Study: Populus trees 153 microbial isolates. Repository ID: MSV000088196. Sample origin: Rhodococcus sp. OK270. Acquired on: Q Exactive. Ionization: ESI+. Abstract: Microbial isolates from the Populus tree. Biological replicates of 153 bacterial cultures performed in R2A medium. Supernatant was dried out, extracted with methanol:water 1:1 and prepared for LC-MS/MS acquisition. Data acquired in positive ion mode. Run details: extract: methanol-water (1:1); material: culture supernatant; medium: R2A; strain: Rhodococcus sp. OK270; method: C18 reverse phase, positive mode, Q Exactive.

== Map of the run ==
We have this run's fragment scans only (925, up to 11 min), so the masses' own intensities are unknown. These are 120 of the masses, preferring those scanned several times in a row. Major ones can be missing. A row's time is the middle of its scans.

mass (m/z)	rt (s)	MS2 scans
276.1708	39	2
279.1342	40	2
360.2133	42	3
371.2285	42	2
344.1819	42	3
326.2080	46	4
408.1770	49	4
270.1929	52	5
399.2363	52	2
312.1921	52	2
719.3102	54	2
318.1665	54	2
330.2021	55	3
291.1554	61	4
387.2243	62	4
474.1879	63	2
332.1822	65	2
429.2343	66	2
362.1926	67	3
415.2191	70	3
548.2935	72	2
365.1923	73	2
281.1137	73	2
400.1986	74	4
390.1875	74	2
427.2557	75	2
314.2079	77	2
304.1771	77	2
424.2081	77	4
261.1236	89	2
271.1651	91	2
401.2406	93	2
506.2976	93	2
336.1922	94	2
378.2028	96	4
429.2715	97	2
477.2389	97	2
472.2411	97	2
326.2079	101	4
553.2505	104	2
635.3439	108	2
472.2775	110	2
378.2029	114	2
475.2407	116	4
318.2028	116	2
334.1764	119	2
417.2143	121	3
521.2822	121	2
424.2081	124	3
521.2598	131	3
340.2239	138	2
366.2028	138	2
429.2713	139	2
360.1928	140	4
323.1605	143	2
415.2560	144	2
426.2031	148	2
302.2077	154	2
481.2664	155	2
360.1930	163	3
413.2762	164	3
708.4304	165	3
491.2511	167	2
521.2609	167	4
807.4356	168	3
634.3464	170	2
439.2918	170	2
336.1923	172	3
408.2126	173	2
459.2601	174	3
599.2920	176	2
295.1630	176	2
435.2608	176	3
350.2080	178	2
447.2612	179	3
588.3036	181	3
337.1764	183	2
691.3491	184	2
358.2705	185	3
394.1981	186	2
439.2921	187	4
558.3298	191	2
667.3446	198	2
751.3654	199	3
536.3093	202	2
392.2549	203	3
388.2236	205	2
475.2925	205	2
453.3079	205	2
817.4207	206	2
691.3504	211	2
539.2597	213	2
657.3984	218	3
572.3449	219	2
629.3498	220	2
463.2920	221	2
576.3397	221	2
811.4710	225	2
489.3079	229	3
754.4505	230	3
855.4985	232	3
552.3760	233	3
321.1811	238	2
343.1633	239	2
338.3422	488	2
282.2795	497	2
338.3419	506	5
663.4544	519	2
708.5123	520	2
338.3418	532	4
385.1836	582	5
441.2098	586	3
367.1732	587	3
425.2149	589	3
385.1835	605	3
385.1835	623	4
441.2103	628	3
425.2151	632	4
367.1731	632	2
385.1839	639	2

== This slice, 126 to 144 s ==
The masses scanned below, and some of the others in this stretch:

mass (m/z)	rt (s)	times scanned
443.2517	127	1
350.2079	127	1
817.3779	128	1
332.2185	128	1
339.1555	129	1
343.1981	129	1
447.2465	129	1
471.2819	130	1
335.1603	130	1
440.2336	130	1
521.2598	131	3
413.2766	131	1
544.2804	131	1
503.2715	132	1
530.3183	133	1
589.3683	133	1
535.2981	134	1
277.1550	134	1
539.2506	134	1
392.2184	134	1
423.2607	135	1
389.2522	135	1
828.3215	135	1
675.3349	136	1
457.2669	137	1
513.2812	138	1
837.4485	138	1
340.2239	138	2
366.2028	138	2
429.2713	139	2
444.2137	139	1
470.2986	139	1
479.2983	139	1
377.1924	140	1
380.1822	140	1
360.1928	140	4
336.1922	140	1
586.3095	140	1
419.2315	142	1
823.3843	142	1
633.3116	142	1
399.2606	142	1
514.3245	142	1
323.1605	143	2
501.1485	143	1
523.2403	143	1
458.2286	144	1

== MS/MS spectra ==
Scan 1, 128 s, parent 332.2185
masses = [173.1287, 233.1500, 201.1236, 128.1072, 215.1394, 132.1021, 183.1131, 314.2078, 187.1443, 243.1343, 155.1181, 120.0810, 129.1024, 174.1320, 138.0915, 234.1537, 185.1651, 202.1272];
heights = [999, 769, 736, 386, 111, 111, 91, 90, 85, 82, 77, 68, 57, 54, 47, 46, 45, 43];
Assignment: Ion C15H30N3O5+, likely [M+H]+ of C15H29N3O5; structure open. Estimated probability 0.98. Class: Polypeptides.
Possible structures for C15H29N3O5 [M+H]+ (probability):
  Val-Thr-Ile, CCC(C)C(NC(=O)C(NC(=O)C(N)C(C)C)C(C)O)C(=O)O: 0.08
  Val-Thr-Leu, CC(C)CC(NC(=O)C(NC(=O)C(N)C(C)C)C(C)O)C(=O)O: 0.06
  something else: 0.86
Annotated peaks:
  128.1072 C7H14NO+
  132.1021 C6H14NO2+
  138.0915 C8H12NO+ (C7H18N2O4 lost)
  155.1181 C8H15N2O+ (C7H15NO4 lost)
  173.1287 C8H17N2O2+ (C7H13NO3 lost)
  183.1131 C9H15N2O2+ (C6H15NO3 lost)
  185.1651 C10H21N2O+ (C5H9NO4 lost)
  187.1443 C9H19N2O2+ (C6H11NO3 lost)
  201.1236 C9H17N2O3+ (C6H13NO2 lost)
  215.1394 C10H19N2O3+ (C5H11NO2 lost)
  233.1500 C10H21N2O4+ (C5H9NO lost)
  243.1343 C11H19N2O4+ (C4H11NO lost)
  314.2078 C15H28N3O4+ (H2O lost)

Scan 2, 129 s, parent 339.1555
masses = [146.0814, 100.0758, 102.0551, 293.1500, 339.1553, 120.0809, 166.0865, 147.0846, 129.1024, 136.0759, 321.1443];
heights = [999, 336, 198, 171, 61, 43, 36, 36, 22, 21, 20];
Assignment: Ion C16H23N2O6+, likely [M+H]+ of C16H22N2O6; structure open. Estimated probability 1.00. Class: Carboxylic acids and derivatives.
Annotated peaks:
  100.0758 C5H10NO+
  102.0551 C4H8NO2+
  146.0814 C6H12NO3+ (C10H11NO3 lost)
  293.1500 C15H21N2O4+ (CH2O2 lost)
  339.1553 C16H23N2O6+ precursor

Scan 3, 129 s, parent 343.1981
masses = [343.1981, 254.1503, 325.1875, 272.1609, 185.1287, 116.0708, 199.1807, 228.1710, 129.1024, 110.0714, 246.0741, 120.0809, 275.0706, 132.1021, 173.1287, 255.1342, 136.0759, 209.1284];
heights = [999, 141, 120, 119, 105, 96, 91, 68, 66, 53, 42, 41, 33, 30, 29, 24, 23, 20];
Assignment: Ion formula probably C15H27N4O5+. Estimated probability 0.81.
Annotated peaks:
  110.0714 C5H8N3+
  116.0708 C5H10NO2+
  132.1021 C6H14NO2+
  173.1287 C8H17N2O2+ (C7H10N2O3 lost)
  185.1287 C9H17N2O2+ (C6H10N2O3 lost)
  199.1807 C11H23N2O+ (C4H4N2O4 lost)
  209.1284 C11H17N2O2+ (C4H10N2O3 lost)
  228.1710 C11H22N3O2+ (C4H5NO3 lost)
  254.1503 C12H20N3O3+ (C3H7NO2 lost)
  255.1342 C12H19N2O4+ (C3H8N2O lost)
  272.1609 C12H22N3O4+ (C3H5NO lost)
  325.1875 C15H25N4O4+ (H2O lost)
  343.1981 C15H27N4O5+ precursor

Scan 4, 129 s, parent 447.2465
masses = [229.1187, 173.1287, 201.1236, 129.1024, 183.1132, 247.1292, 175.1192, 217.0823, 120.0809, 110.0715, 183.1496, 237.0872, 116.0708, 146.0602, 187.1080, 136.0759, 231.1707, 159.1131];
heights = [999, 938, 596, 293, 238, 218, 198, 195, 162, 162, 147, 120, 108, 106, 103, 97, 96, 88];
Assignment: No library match. No formula scored well. By mass alone: 173.1287 C8H17N2O2+, 159.1131 C7H15N2O2+, 116.0708 C5H10NO2+, 110.0715 C5H8N3+. Possible markers: 110.0715 (histidine immonium).

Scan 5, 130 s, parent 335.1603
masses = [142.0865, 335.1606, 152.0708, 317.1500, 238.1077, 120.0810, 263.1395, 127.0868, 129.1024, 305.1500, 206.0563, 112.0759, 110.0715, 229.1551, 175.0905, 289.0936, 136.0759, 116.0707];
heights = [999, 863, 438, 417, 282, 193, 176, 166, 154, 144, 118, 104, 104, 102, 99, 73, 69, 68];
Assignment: Ion C17H23N2O5+, likely [M+H]+ of C17H22N2O5; structure open. Estimated probability 0.95. Class: Carboxylic acids and derivatives.
Annotated peaks:
  112.0759 C6H10NO+
  116.0707 C5H10NO2+
  127.0868 C6H11N2O+
  142.0865 C7H12NO2+ (C10H11NO3 lost)
  152.0708 C8H10NO2+ (C9H13NO3 lost)
  238.1077 C12H16NO4+ (C5H7NO lost)
  263.1395 C14H19N2O3+ (C3H4O2 lost)
  305.1500 C16H21N2O4+ (CH2O lost)
  317.1500 C17H21N2O4+ (H2O lost)
  335.1606 C17H23N2O5+ precursor

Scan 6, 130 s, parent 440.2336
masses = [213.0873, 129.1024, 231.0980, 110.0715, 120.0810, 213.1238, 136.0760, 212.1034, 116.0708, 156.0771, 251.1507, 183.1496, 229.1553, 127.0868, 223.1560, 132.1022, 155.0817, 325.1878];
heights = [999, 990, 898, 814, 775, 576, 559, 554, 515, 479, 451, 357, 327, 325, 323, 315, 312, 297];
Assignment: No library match. No formula scored well. By mass alone: 156.0771 C6H10N3O2+, 155.0817 C7H11N2O2+, 132.1022 C6H14NO2+, 127.0868 C6H11N2O+, 116.0708 C5H10NO2+, 110.0715 C5H8N3+. Possible markers: 110.0715 (histidine immonium).

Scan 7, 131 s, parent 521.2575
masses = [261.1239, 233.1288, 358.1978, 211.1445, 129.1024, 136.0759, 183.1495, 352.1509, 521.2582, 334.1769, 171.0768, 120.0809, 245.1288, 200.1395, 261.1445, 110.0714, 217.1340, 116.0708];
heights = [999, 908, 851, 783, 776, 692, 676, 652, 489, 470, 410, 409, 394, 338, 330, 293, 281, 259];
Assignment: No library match. No formula scored well. By mass alone: 171.0768 C7H11N2O3+, 116.0708 C5H10NO2+, 110.0714 C5H8N3+. Possible markers: 110.0714 (histidine immonium).

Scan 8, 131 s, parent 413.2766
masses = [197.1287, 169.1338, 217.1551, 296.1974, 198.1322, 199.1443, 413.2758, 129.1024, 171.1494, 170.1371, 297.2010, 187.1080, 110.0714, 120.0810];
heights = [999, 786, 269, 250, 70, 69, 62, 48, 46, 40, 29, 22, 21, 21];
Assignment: Ion C20H37N4O5+, likely [M+H]+ of C20H36N4O5; structure open. Estimated probability 1.00. Class: Polypeptides.
Possible structures for C20H36N4O5 [M+H]+ (probability):
  CC(C)C(NC(=O)C(NC(=O)C(NC(=O)C1CCCN1)C(C)C)C(C)C)C(=O)O (in silico): 0.19
  something else: 0.81
Annotated peaks:
  169.1338 C9H17N2O+
  171.1494 C9H19N2O+
  197.1287 C10H17N2O2+
  199.1443 C10H19N2O2+
  217.1551 C10H21N2O3+ (C10H16N2O2 lost)
  296.1974 C15H26N3O3+ (C5H11NO2 lost)
  413.2758 C20H37N4O5+ precursor

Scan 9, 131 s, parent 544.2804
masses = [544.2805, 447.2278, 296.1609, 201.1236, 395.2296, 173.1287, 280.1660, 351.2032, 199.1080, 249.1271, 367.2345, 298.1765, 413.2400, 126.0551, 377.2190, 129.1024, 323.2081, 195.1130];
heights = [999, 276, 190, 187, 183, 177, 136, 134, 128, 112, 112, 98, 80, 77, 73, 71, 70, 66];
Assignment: Ion C24H42N5O7S+, likely [M+H]+ of C24H41N5O7S; structure open. Estimated probability 1.00. Class: Polypeptides.
Possible structures for C24H41N5O7S [M+H]+ (probability):
  CSCCC(NC(=O)C(NC(=O)C(NC(=O)C1CCCN1C(=O)C1CCCN1)C(C)O)C(C)C)C(=O)O (in silico): 0.17
  something else: 0.83
Annotated peaks:
  126.0551 C6H8NO2+
  173.1287 C8H17N2O2+
  195.1130 C10H15N2O2+
  199.1080 C9H15N2O3+
  201.1236 C9H17N2O3+
  280.1660 C14H22N3O3+
  296.1609 C14H22N3O4+
  298.1765 C14H24N3O4+
  323.2081 C16H27N4O3+
  351.2032 C17H27N4O4+ (C7H15NO3S lost)
  367.2345 C18H31N4O4+ (C6H11NO3S lost)
  377.2190 C19H29N4O4+ (C5H13NO3S lost)
  395.2296 C19H31N4O5+ (C5H11NO2S lost)
  413.2400 C19H33N4O6+ (C5H9NOS lost)
  447.2278 C19H35N4O6S+ (C5H7NO lost)
  544.2805 C24H42N5O7S+ precursor

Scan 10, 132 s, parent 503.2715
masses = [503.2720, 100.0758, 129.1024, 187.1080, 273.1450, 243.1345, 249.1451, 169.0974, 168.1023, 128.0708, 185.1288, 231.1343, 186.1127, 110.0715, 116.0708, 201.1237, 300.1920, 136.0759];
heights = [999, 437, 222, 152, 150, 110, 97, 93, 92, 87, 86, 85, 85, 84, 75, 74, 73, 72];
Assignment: Ion C22H39N4O9+, likely [M+H]+ of C22H38N4O9; structure open. This scan alone may not settle the call. Estimated probability 0.81.
Annotated peaks:
  100.0758 C5H10NO+
  110.0715 C5H8N3+
  116.0708 C5H10NO2+
  128.0708 C6H10NO2+
  168.1023 C9H14NO2+
  169.0974 C8H13N2O2+
  185.1288 C9H17N2O2+
  186.1127 C9H16NO3+
  187.1080 C8H15N2O3+
  201.1237 C9H17N2O3+
  231.1343 C10H19N2O4+
  243.1345 C11H19N2O4+
  249.1451 C10H21N2O5+
  273.1450 C12H21N2O5+
  300.1920 C14H26N3O4+
  503.2720 C22H39N4O9+ precursor

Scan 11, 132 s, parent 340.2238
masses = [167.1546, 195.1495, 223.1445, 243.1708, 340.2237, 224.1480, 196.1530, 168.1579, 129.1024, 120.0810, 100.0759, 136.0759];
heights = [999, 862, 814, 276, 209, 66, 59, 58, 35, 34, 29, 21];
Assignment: Ion formula probably C17H30N3O4+. Estimated probability 0.78.
Annotated peaks:
  167.1546 C10H19N2+ (C7H11NO4 lost)
  195.1495 C11H19N2O+ (C6H11NO3 lost)
  223.1445 C12H19N2O2+ (C5H11NO2 lost)
  243.1708 C12H23N2O3+ (C5H7NO lost)
  340.2237 C17H30N3O4+ precursor

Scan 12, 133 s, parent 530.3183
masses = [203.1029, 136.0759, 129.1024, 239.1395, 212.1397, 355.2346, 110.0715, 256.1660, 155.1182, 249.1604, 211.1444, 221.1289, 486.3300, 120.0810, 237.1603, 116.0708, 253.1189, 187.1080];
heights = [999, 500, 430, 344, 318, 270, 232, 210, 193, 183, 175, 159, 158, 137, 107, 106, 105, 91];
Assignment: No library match. Formula candidates: C24H44N5O8+ 0.11. Mass differences fit CO2 to 486.3300. By mass alone: 155.1182 C8H15N2O+, 116.0708 C5H10NO2+, 110.0715 C5H8N3+. Possible markers: 110.0715 (histidine immonium).

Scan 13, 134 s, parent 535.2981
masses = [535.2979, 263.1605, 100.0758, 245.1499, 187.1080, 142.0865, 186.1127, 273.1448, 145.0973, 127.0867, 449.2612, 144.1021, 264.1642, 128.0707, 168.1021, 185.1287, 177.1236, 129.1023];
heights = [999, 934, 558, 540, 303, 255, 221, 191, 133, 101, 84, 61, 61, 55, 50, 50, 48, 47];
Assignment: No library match. Formula candidates: C23H43N4O10+ 0.65. If right, neutral C23H42N4O10, [M+H]+. Assuming C23H43N4O10+: assigned ions: 449.2612 C19H37N4O8+, 273.1448 C12H21N2O5+, 263.1605 C11H23N2O5+, 245.1499 C11H21N2O4+, 187.1080 C8H15N2O3+, 186.1127 C9H16NO3+, 185.1287 C9H17N2O2+, 177.1236 C7H17N2O3+, 168.1021 C9H14NO2+, 145.0973 C6H13N2O2+, 144.1021 C7H14NO2+, 142.0865 C7H12NO2+, 128.0707 C6H10NO2+, 127.0867 C6H11N2O+, 100.0758 C5H10NO+.

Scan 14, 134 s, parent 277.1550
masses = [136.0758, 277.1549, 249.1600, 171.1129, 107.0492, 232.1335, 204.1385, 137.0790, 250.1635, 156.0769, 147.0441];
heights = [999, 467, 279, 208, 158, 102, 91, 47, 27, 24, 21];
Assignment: Composition C15H21N2O3+; not identified further. Estimated probability 1.00. Class: Carboxylic acids and derivatives.
Annotated peaks:
  107.0492 C7H7O+ (C8H14N2O2 lost)
  171.1129 C8H15N2O2+ (C7H6O lost)
  204.1385 C13H18NO+ (C2H3NO2 lost)
  232.1335 C14H18NO2+ (CH3NO lost)
  249.1600 C14H21N2O2+ (CO lost)
  277.1549 C15H21N2O3+ precursor

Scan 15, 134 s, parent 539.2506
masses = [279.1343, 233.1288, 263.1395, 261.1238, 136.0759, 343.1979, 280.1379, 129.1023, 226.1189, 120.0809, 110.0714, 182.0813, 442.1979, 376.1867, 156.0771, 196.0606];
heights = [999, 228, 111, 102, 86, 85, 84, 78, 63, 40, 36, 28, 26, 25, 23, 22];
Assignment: Ion C28H35N4O7+, likely [M+H]+ of C28H34N4O7; structure open. Estimated probability 0.99.
Possible structures for C28H34N4O7 [M+H]+ (probability):
  O=C(O)C(Cc1ccc(O)cc1)NC(=O)C1CCCN1C(=O)C(Cc1ccc(O)cc1)NC(=O)C1CCCN1 (in silico): 0.13
  O=C(O)C(Cc1ccccc1)NC(=O)C1CC(O)CN1C(=O)C(Cc1ccc(O)cc1)NC(=O)C1CCCN1 (in silico): 0.04
  something else: 0.83
Annotated peaks:
  226.1189 C10H16N3O3+
  233.1288 C13H17N2O2+
  261.1238 C14H17N2O3+
  263.1395 C14H19N2O3+
  279.1343 C14H19N2O4+
  343.1979 C15H27N4O5+ (C13H8O2 lost)

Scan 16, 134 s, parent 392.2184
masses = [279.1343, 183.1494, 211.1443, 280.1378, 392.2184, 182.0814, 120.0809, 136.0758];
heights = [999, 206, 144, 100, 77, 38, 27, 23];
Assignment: [M+H]+ of C20H29N3O5; a weak lead is Ile-Pro-Tyr, CCC(C)C(N)C(=O)N1CCCC1C(=O)NC(Cc1ccc(O)cc1)C(=O)O or something close to it. Estimated probability 0.52.
Possible structures for C20H29N3O5 [M+H]+ (probability):
  Ile-Pro-Tyr, CCC(C)C(N)C(=O)N1CCCC1C(=O)NC(Cc1ccc(O)cc1)C(=O)O: 0.16
  Leu-Pro-Tyr, CC(C)CC(N)C(=O)N1CCCC1C(=O)NC(Cc1ccc(O)cc1)C(=O)O: 0.11
  something else: 0.73
Annotated peaks:
  183.1494 C10H19N2O+
  211.1443 C11H19N2O2+ (C9H11NO3 lost)
  279.1343 C14H19N2O4+ (C6H11NO lost)
  392.2184 C20H30N3O5+ precursor

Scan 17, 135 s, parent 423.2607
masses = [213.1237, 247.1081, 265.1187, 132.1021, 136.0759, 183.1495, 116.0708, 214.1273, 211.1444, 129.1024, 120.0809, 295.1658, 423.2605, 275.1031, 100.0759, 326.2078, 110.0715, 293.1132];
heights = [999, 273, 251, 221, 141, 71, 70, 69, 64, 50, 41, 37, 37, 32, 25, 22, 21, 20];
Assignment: Ion C21H35N4O5+, likely [M+H]+ of C21H34N4O5; structure open. Estimated probability 0.97. Class: Polypeptides.
Annotated peaks:
  116.0708 C5H10NO2+
  132.1021 C6H14NO2+
  183.1495 C10H19N2O+
  211.1444 C11H19N2O2+
  213.1237 C10H17N2O3+
  247.1081 C13H15N2O3+ (C8H20N2O2 lost)
  265.1187 C13H17N2O4+ (C8H18N2O lost)
  423.2605 C21H35N4O5+ precursor

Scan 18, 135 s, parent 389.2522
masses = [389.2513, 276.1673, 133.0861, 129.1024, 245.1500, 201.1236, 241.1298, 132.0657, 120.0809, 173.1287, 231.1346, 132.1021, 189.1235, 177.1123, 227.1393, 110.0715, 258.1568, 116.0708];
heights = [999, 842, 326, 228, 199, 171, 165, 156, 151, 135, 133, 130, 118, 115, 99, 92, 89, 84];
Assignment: Ion formula probably C16H33N6O5+. Estimated probability 0.67.
Annotated peaks:
  110.0715 C5H8N3+
  116.0708 C5H10NO2+
  132.0657 C5H10NO3+
  132.1021 C6H14NO2+
  133.0861 C6H13O3+
  173.1287 C8H17N2O2+
  177.1123 C8H17O4+
  189.1235 C8H17N2O3+
  201.1236 C9H17N2O3+ (C7H16N4O2 lost)
  227.1393 C11H19N2O3+ (C5H14N4O2 lost)
  231.1346 C10H19N2O4+ (C6H14N4O lost)
  241.1298 C10H17N4O3+ (C6H16N2O2 lost)
  245.1500 C11H21N2O4+ (C5H12N4O lost)
  258.1568 C10H20N5O3+ (C6H13NO2 lost)
  276.1673 C10H22N5O4+ (C6H11NO lost)
  389.2513 C16H33N6O5+ precursor

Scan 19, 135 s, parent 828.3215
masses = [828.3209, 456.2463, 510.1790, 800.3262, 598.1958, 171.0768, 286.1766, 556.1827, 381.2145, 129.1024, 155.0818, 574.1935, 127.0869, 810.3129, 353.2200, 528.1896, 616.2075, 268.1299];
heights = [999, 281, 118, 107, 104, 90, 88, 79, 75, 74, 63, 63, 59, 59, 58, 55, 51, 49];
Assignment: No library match. No formula scored well. Mass differences fit H2O to 810.3129, CO to 800.3262. By mass alone: 171.0768 C7H11N2O3+, 155.0818 C7H11N2O2+, 127.0869 C6H11N2O+.

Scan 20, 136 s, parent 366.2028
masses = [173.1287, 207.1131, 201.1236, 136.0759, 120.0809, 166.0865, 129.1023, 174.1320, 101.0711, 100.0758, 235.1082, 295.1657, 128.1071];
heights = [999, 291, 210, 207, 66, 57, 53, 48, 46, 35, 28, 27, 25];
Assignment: [M+H]+ of C18H27N3O5; a weak lead is Thr-Val-Phe, CC(C)C(NC(=O)C(N)C(C)O)C(=O)NC(Cc1ccccc1)C(=O)O or something close to it. Estimated probability 0.57.
Annotated peaks:
  101.0711 C4H9N2O+
  166.0865 C9H12NO2+
  173.1287 C8H17N2O2+ (C10H11NO3 lost)
  201.1236 C9H17N2O3+ (C9H11NO2 lost)
  207.1131 C11H15N2O2+ (C7H13NO3 lost)

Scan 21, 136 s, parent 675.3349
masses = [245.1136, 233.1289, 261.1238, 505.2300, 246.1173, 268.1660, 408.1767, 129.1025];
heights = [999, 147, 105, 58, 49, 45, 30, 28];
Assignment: Ion C32H47N6O10+, likely [M+H]+ of C32H46N6O10; structure open. Estimated probability 0.97.
Annotated peaks:
  233.1289 C13H17N2O2+
  245.1136 C10H17N2O5+
  261.1238 C14H17N2O3+
  268.1660 C13H22N3O3+
  505.2300 C24H33N4O8+ (C8H14N2O2 lost)

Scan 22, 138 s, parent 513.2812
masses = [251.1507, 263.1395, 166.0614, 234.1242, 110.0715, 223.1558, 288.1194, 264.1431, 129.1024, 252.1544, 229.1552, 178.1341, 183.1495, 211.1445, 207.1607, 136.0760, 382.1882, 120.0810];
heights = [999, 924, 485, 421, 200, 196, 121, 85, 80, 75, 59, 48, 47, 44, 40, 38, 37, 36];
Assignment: Ion C26H37N6O5+, likely [M+H]+ of C26H36N6O5; structure open. Estimated probability 0.99.
Possible structures for C26H36N6O5 [M+H]+ (probability):
  Angiotensin I/II (5-8), CCC(C)C(N)C(=O)NC(Cc1cnc[nH]1)C(=O)N1CCCC1C(=O)NC(Cc1ccccc1)C(=O)O: 0.11
  CC(C)CC(N)C(=O)NC(Cc1cnc[nH]1)C(=O)N1CCCC1C(=O)NC(Cc1ccccc1)C(=O)O (in silico): 0.03
  something else: 0.86
Annotated peaks:
  110.0715 C5H8N3+
  166.0614 C7H8N3O2+
  178.1341 C10H16N3+
  183.1495 C10H19N2O+
  211.1445 C11H19N2O2+
  223.1558 C11H19N4O+
  229.1552 C11H21N2O3+
  234.1242 C12H16N3O2+
  251.1507 C12H19N4O2+
  263.1395 C14H19N2O3+

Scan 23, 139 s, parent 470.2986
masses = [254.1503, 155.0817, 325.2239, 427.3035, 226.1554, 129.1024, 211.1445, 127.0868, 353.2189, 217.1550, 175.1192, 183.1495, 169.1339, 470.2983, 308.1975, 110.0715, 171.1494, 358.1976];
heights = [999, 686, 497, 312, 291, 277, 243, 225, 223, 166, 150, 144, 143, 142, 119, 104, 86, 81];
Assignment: Ion C22H40N5O6+, likely [M+H]+ of C22H39N5O6; structure open. Estimated probability 0.90.
Possible structures for C22H39N5O6 [M+H]+ (probability):
  CC(C)C(NC(=O)C(NC(=O)C(NC(=O)C1CCCN1C(=O)CN)C(C)C)C(C)C)C(=O)O (in silico): 0.12
  something else: 0.88
Annotated peaks:
  110.0715 C5H8N3+
  127.0868 C6H11N2O+
  155.0817 C7H11N2O2+
  169.1339 C9H17N2O+
  171.1494 C9H19N2O+
  175.1192 C6H15N4O2+
  183.1495 C10H19N2O+
  211.1445 C11H19N2O2+
  217.1550 C10H21N2O3+
  226.1554 C11H20N3O2+
  254.1503 C12H20N3O3+
  308.1975 C16H26N3O3+ (C6H14N2O3 lost)
  325.2239 C16H29N4O3+ (C6H11NO3 lost)
  353.2189 C17H29N4O4+ (C5H11NO2 lost)
  358.1976 C16H28N3O6+ (C6H12N2 lost)
  470.2983 C22H40N5O6+ precursor

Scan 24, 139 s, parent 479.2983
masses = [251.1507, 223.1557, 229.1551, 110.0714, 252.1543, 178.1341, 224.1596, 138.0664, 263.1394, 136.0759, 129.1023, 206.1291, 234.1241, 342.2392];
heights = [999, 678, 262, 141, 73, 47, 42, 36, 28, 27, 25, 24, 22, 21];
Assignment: Composition C23H39N6O5+; not identified further. Estimated probability 0.94. Class: Polypeptides.
Annotated peaks:
  110.0714 C5H8N3+
  178.1341 C10H16N3+
  223.1557 C11H19N4O+
  229.1551 C11H21N2O3+
  251.1507 C12H19N4O2+

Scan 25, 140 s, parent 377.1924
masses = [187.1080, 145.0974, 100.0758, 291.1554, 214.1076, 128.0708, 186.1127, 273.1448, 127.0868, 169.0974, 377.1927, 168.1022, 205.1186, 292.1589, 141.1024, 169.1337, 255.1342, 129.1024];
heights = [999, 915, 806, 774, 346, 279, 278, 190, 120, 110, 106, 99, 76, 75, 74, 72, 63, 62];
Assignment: C16H29N2O8+ fits the precursor's mass; [M+H]+ of C16H28N2O8. Structure not assigned.
Annotated peaks:
  100.0758 C5H10NO+
  127.0868 C6H11N2O+
  128.0708 C6H10NO2+
  141.1024 C7H13N2O+
  145.0974 C6H13N2O2+
  168.1022 C9H14NO2+
  169.0974 C8H13N2O2+
  169.1337 C9H17N2O+
  186.1127 C9H16NO3+ (C7H13NO5 lost)
  187.1080 C8H15N2O3+ (C8H14O5 lost)
  205.1186 C8H17N2O4+ (C8H12O4 lost)
  214.1076 C10H16NO4+ (C6H13NO4 lost)
  255.1342 C12H19N2O4+ (C4H10O4 lost)
  273.1448 C12H21N2O5+ (C4H8O3 lost)
  291.1554 C12H23N2O6+ (C4H6O2 lost)
  377.1927 C16H29N2O8+ precursor

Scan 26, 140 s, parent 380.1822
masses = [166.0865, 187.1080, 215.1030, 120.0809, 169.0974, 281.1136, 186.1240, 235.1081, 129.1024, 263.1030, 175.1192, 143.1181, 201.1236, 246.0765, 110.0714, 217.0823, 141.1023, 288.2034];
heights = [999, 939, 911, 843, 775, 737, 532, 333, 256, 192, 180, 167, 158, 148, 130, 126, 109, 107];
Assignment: Ion C18H26N3O6+, likely [M+H]+ of C18H25N3O6; structure open. Estimated probability 0.98.
Possible structures for C18H25N3O6 [M+H]+ (probability):
  Val-Asp-Phe, CC(C)C(N)C(=O)NC(CC(=O)O)C(=O)NC(Cc1ccccc1)C(=O)O: 0.43
  something else: 0.57
Annotated peaks:
  110.0714 C5H8N3+
  141.1023 C7H13N2O+
  143.1181 C7H15N2O+
  166.0865 C9H12NO2+
  169.0974 C8H13N2O2+
  186.1240 C8H16N3O2+ (C10H10O4 lost)
  187.1080 C8H15N2O3+ (C10H11NO3 lost)
  201.1236 C9H17N2O3+ (C9H9NO3 lost)
  215.1030 C9H15N2O4+ (C9H11NO2 lost)
  217.0823 C8H13N2O5+ (C10H13NO lost)
  235.1081 C12H15N2O3+ (C6H11NO3 lost)
  246.0765 C13H12NO4+ (C5H14N2O2 lost)
  263.1030 C13H15N2O4+ (C5H11NO2 lost)
  281.1136 C13H17N2O5+ (C5H9NO lost)

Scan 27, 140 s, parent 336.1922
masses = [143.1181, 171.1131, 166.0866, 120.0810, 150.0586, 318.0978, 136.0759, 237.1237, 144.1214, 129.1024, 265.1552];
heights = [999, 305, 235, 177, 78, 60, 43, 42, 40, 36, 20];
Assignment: Ion C17H26N3O4+, likely [M+H]+ of C17H25N3O4; structure open. Estimated probability 0.97.
Possible structures for C17H25N3O4 [M+H]+ (probability):
  Gly-Leu-Phe, CC(C)CC(NC(=O)CN)C(=O)NC(Cc1ccccc1)C(=O)O: 0.10
  Leu-Gly-Phe, CC(C)CC(N)C(=O)NCC(=O)NC(Cc1ccccc1)C(=O)O: 0.05
  Val-Ala-Phe, CC(NC(=O)C(N)C(C)C)C(=O)NC(Cc1ccccc1)C(=O)O: 0.04
  something else: 0.81
Annotated peaks:
  143.1181 C7H15N2O+ (C10H11NO3 lost)
  166.0866 C9H12NO2+ (C8H14N2O2 lost)
  171.1131 C8H15N2O2+ (C9H11NO2 lost)
  237.1237 C12H17N2O3+ (C5H9NO lost)

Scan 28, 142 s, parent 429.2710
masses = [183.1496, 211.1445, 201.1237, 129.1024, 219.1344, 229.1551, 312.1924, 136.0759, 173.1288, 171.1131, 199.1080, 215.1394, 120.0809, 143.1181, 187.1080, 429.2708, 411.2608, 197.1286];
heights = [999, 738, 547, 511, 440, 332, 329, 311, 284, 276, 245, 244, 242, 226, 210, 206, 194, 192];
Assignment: Ion C20H37N4O6+, likely [M+H]+ of C20H36N4O6; structure open. Estimated probability 0.97.
Annotated peaks:
  143.1181 C7H15N2O+
  171.1131 C8H15N2O2+
  173.1288 C8H17N2O2+
  183.1496 C10H19N2O+
  187.1080 C8H15N2O3+
  197.1286 C10H17N2O2+
  199.1080 C9H15N2O3+
  201.1237 C9H17N2O3+
  211.1445 C11H19N2O2+
  215.1394 C10H19N2O3+
  219.1344 C9H19N2O4+
  229.1551 C11H21N2O3+
  312.1924 C15H26N3O4+ (C5H11NO2 lost)
  411.2608 C20H35N4O5+ (H2O lost)
  429.2708 C20H37N4O6+ precursor

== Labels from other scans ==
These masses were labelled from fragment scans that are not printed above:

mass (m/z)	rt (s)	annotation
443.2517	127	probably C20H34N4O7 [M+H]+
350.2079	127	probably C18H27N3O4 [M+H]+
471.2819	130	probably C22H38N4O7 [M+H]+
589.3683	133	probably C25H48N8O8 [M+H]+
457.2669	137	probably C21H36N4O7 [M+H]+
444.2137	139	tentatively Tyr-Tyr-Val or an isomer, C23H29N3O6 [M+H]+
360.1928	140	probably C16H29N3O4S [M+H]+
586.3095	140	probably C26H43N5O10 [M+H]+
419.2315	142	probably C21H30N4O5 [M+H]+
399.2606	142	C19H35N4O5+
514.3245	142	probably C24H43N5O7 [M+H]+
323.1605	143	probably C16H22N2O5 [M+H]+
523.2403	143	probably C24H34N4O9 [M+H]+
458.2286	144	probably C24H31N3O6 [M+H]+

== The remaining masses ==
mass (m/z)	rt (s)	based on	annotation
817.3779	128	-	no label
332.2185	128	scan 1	probably C15H29N3O5 [M+H]+
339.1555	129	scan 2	probably C16H22N2O6 [M+H]+
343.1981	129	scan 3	tentatively C15H27N4O5+
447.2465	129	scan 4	no label
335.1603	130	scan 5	probably C17H22N2O5 [M+H]+
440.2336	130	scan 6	no label
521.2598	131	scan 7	no label
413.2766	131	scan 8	probably C20H36N4O5 [M+H]+
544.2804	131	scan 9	probably C24H41N5O7S [M+H]+
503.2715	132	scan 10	probably C22H38N4O9 [M+H]+
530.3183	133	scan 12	no label
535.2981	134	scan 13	no label
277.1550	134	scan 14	C15H21N2O3+
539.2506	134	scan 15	probably C28H34N4O7 [M+H]+
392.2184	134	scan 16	tentatively Ile-Pro-Tyr or an isomer, C20H29N3O5 [M+H]+
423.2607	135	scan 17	probably C21H34N4O5 [M+H]+
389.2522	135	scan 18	tentatively C16H33N6O5+
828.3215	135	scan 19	no label
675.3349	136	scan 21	probably C32H46N6O10 [M+H]+
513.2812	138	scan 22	probably C26H36N6O5 [M+H]+
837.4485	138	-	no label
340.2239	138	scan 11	tentatively C17H30N3O4+
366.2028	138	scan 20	tentatively Thr-Val-Phe or an isomer, C18H27N3O5 [M+H]+
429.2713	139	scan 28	probably C20H36N4O6 [M+H]+
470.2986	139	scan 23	probably C22H39N5O6 [M+H]+
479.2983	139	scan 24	C23H39N6O5+
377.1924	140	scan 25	probably C16H28N2O8 [M+H]+
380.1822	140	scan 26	probably C18H25N3O6 [M+H]+
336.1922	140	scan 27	probably C17H25N3O4 [M+H]+
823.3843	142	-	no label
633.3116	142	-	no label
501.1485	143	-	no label